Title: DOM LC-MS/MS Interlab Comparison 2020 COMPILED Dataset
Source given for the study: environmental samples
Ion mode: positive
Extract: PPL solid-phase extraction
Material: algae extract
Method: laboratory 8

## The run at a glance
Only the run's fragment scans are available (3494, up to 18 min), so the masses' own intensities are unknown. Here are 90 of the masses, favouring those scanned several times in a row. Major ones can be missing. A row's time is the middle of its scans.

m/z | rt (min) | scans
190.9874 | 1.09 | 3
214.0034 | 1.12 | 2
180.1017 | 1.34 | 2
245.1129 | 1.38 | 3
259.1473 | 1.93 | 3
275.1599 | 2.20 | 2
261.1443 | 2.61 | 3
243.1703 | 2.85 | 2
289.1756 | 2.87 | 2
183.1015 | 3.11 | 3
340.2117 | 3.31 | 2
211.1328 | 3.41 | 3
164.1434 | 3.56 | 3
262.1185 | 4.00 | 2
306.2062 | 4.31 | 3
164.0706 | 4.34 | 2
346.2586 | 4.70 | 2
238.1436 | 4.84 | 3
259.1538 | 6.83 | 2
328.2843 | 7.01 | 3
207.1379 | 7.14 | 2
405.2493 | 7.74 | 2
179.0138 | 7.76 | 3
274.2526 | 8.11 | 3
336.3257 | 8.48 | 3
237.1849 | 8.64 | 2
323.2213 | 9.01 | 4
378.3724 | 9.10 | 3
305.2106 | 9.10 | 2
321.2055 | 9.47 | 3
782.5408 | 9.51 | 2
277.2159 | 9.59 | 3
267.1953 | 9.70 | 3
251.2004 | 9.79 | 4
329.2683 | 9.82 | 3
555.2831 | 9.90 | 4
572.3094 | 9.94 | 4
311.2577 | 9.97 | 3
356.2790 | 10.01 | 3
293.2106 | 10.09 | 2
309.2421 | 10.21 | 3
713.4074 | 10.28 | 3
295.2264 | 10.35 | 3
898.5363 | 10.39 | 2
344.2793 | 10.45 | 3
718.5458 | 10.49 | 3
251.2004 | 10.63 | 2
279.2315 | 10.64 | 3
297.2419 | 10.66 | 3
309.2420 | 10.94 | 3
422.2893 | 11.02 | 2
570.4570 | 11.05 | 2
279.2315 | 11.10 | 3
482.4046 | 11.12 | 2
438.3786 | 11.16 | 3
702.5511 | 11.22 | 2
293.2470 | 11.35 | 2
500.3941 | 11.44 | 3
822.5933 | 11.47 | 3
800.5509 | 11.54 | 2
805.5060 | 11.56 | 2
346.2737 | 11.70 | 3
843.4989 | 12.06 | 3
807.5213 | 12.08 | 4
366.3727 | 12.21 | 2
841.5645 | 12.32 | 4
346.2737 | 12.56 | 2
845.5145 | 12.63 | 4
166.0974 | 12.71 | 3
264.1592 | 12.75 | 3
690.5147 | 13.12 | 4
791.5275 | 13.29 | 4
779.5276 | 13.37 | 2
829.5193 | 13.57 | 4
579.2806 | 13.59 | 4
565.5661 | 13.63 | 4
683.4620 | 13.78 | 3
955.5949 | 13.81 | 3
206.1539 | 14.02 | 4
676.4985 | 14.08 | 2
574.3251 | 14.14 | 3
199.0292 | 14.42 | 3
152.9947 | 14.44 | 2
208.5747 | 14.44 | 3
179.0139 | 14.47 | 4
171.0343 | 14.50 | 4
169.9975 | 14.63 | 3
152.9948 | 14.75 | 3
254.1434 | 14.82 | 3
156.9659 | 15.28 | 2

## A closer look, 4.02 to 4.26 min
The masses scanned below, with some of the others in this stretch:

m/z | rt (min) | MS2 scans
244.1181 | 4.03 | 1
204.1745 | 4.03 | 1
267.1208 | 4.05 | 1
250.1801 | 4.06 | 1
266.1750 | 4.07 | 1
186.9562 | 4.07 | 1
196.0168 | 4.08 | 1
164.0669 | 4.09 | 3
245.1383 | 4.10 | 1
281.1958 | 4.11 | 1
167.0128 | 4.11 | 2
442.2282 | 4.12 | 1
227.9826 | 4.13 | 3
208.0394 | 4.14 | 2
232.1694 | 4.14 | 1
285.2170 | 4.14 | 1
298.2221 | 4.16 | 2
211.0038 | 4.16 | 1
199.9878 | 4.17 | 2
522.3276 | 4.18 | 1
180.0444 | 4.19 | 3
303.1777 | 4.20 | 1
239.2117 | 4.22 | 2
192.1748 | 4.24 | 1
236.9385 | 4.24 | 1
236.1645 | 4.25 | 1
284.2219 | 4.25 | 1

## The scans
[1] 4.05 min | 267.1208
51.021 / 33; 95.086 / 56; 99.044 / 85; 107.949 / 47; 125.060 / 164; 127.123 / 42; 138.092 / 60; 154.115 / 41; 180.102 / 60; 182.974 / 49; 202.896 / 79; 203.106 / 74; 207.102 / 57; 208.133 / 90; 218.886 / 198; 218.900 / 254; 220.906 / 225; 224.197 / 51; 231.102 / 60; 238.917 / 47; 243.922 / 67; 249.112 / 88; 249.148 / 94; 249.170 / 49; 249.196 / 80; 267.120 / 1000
Tentative composition C12H20NaO5+. A better scan would help confirm this.

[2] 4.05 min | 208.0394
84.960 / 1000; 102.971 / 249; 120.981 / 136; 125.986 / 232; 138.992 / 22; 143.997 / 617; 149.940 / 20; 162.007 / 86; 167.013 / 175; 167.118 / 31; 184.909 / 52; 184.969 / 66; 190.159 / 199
Likely calcium adduct ion: CaC7H10N3O2+.

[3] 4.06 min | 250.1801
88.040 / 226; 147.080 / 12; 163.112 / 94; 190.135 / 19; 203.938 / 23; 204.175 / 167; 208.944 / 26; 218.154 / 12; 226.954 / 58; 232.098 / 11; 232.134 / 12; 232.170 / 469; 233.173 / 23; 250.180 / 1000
C15H24NO2+; most likely C15H23NO2 as [M+H]+. No structure assigned.
Peak formulas, by exact mass:
m/z 250.180 C15H24NO2+ precursor
m/z 232.170 C15H22NO+ loss of H2O
m/z 204.175 C14H22N+ loss of CH2O2
m/z 163.112 C11H15O+ loss of C4H9NO
m/z 88.040 C3H6NO2+

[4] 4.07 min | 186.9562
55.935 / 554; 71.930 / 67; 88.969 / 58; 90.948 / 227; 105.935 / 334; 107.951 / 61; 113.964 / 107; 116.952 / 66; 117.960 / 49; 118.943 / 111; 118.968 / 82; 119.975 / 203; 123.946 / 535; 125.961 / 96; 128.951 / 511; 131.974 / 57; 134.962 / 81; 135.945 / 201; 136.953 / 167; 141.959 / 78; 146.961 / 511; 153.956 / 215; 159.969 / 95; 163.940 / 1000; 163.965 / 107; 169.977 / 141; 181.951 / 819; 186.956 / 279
Likely inorganic or metal-containing ion.

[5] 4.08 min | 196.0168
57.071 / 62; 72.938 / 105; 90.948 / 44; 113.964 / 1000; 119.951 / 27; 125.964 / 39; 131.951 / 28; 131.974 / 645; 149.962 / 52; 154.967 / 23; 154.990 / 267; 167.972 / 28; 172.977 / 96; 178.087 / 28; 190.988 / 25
Likely inorganic or metal-containing ion.

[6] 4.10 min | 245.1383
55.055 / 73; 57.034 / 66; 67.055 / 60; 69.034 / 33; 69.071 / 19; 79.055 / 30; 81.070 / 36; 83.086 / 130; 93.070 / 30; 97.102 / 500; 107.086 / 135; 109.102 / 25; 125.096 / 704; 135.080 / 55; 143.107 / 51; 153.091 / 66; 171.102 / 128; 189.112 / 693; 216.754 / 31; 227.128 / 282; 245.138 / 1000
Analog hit: Diethyl 2-methyl-3-oxosuccinate | CCOC(=O)C(=O)C(C)C(=O)OCC | [M+H]+ | delta +42.0470 | +C3H6. Formula C12H20O5, [M+H]+. The formula is firmer than the structure.
Peak formulas, by exact mass:
m/z 245.138 C12H21O5+ precursor
m/z 189.112 C9H17O4+ loss of C3H4O
m/z 171.102 C9H15O3+ loss of C3H6O2
m/z 153.091 C9H13O2+ loss of C3H8O3
m/z 135.080 C9H11O+
m/z 125.096 C8H13O+
m/z 109.102 C8H13+
m/z 107.086 C8H11+
m/z 97.102 C7H13+
m/z 93.070 C7H9+
m/z 83.086 C6H11+
m/z 81.070 C6H9+
m/z 79.055 C6H7+
m/z 69.071 C5H9+
m/z 69.034 C4H5O+
m/z 67.055 C5H7+
m/z 57.034 C3H5O+
m/z 55.055 C4H7+

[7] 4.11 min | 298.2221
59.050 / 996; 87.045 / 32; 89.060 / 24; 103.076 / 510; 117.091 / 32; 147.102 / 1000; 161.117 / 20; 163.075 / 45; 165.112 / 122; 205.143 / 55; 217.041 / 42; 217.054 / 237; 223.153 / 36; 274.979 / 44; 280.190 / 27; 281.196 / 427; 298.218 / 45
C13H32NO6+; most likely C13H28O6 as [M+NH4]+. No structure assigned.
Peak formulas, by exact mass:
m/z 281.196 C13H29O6+ loss of NH3
m/z 205.143 C10H21O4+
m/z 165.112 C7H17O4+
m/z 147.102 C7H15O3+
m/z 103.076 C5H11O2+
m/z 59.050 C3H7O+

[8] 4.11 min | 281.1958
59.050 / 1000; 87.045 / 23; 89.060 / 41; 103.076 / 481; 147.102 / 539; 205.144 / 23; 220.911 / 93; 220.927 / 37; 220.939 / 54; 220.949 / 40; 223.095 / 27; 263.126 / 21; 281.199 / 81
Appears at about the same time as scan 7, and together they fit one molecule, C13H28O6, as [M+NH4]+ there and [M+H]+ here. So this ion is probably C13H29O6+.
Peak formulas, by exact mass:
m/z 281.199 C13H29O6+ precursor
m/z 147.102 C7H15O3+
m/z 103.076 C5H11O2+
m/z 89.060 C4H9O2+
m/z 59.050 C3H7O+
Possible structures for C13H28O6 [M+H]+ (probability):
COCCOCCOCCOCC(C)OCCOC (in silico), p=0.06
COCCOCCOCCOCC(C)OCC(C)O (in silico), p=0.06
something else, p=0.88

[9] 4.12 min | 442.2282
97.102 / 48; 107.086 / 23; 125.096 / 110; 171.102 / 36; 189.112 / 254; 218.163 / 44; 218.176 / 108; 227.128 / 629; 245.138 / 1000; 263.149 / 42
A weak lead: MGMG 9:1;O2, C18H32O11, [M+NH4]+.
Peak formulas, by exact mass:
m/z 263.149 C12H23O6+
m/z 245.138 C12H21O5+
m/z 227.128 C12H19O4+
m/z 218.176 C11H24NO3+
m/z 189.112 C9H17O4+
m/z 125.096 C8H13O+
m/z 97.102 C7H13+

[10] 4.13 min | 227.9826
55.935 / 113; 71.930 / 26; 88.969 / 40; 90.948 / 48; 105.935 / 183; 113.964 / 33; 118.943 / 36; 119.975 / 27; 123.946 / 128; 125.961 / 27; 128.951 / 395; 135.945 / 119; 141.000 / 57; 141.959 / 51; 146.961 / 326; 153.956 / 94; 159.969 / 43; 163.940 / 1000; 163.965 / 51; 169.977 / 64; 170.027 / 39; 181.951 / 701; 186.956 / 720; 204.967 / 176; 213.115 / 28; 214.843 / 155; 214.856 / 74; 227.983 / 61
Likely inorganic or metal-containing ion.

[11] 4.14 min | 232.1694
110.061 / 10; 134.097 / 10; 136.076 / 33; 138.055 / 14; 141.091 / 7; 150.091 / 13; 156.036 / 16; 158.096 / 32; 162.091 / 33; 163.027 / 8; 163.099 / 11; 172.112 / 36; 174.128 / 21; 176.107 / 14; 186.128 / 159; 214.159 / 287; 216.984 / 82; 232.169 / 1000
C15H22NO+; most likely C15H21NO as [M+H]+. No structure assigned.
Peak formulas, by exact mass:
m/z 232.169 C15H22NO+ precursor
m/z 214.159 C15H20N+ loss of H2O
m/z 186.128 C13H16N+ loss of C2H6O
m/z 176.107 C11H14NO+ loss of C4H8
m/z 174.128 C12H16N+ loss of C3H6O
m/z 172.112 C12H14N+ loss of C3H8O
m/z 162.091 C10H12NO+ loss of C5H10
m/z 158.096 C11H12N+ loss of C4H10O
m/z 150.091 C9H12NO+ loss of C6H10
m/z 136.076 C8H10NO+ loss of C7H12

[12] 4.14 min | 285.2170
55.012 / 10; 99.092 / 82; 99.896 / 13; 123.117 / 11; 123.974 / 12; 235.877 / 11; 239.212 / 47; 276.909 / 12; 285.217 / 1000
C15H29N2O3+; most likely C15H28N2O3 as [M+H]+. No structure assigned.
Peak formulas, by exact mass:
m/z 285.217 C15H29N2O3+ precursor
m/z 239.212 C14H27N2O+ loss of CH2O2
m/z 123.117 C9H15+
m/z 99.092 C5H11N2+

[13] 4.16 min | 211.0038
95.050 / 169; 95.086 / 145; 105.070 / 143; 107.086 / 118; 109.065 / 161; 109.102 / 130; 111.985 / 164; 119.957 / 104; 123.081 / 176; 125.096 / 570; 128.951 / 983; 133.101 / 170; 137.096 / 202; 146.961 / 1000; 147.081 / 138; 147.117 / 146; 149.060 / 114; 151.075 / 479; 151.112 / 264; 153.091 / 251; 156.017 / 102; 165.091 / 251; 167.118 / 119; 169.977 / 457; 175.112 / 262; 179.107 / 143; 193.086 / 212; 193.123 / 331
Likely iron adduct ion: FeC6H9N3O2+.

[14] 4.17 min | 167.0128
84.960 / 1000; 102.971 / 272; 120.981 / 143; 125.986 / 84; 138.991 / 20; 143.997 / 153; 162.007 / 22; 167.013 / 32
Likely inorganic or metal-containing ion.

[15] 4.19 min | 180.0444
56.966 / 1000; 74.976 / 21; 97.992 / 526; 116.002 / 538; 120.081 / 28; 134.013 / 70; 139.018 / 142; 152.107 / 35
Likely calcium adduct ion: CaC6H10N3O+.

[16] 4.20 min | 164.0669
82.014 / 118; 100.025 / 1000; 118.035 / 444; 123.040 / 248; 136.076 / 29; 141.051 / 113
Likely magnesium adduct ion: MgC6H10N3O+.

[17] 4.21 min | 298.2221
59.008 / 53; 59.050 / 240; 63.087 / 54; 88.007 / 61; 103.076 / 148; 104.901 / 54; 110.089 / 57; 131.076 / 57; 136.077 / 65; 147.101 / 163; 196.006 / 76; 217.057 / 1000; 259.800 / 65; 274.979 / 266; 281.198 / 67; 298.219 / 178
The ion is C13H32NO6+. A better scan would help confirm this.

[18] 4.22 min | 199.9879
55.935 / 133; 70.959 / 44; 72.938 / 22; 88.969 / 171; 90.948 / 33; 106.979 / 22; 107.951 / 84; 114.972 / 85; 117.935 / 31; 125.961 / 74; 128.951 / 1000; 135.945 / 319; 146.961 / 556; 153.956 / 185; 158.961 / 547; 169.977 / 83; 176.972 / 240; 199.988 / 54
Likely inorganic or metal-containing ion.

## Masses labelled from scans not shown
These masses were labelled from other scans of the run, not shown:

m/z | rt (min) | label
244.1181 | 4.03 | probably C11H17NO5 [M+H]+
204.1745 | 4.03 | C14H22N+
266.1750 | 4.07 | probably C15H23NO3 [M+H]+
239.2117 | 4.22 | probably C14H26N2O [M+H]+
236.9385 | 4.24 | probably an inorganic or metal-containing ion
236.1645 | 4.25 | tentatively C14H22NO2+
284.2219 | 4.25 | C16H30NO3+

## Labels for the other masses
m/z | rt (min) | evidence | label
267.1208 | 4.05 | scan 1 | tentatively C12H20NaO5+
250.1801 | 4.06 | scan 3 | probably C15H23NO2 [M+H]+
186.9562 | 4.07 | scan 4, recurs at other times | probably an inorganic or metal-containing ion (perhaps background, or a peak's tail)
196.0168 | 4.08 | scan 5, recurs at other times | probably an inorganic or metal-containing ion (perhaps background, or a peak's tail)
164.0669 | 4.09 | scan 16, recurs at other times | probably a magnesium adduct ion (perhaps background, or a peak's tail)
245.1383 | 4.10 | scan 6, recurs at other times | probably C12H20O5 [M+H]+ (perhaps background, or a peak's tail)
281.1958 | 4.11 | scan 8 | probably C13H28O6 [M+H]+
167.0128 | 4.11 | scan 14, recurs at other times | probably an inorganic or metal-containing ion (perhaps background, or a peak's tail)
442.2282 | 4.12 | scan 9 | tentatively MGMG 9:1;O2, C18H32O11 [M+NH4]+
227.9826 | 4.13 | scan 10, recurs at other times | probably an inorganic or metal-containing ion (perhaps background, or a peak's tail)
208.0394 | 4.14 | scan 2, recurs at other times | probably a calcium adduct ion (perhaps background, or a peak's tail)
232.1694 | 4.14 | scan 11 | probably C15H21NO [M+H]+
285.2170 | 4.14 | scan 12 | probably C15H28N2O3 [M+H]+
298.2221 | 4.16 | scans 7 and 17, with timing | probably [M+NH4]+ of the molecule that gives 281.1958 (C13H28O6)
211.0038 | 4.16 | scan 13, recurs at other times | probably an iron adduct ion (perhaps background, or a peak's tail)
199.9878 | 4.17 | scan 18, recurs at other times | probably an inorganic or metal-containing ion (perhaps background, or a peak's tail)
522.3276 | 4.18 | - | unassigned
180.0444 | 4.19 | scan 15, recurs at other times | probably a calcium adduct ion (perhaps background, or a peak's tail)
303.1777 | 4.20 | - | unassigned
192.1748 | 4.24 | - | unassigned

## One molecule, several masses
- At 4.11 min, 2 masses probably come from one molecule, C13H28O6: 281.1958 [M+H]+ and 298.2221 [M+NH4]+.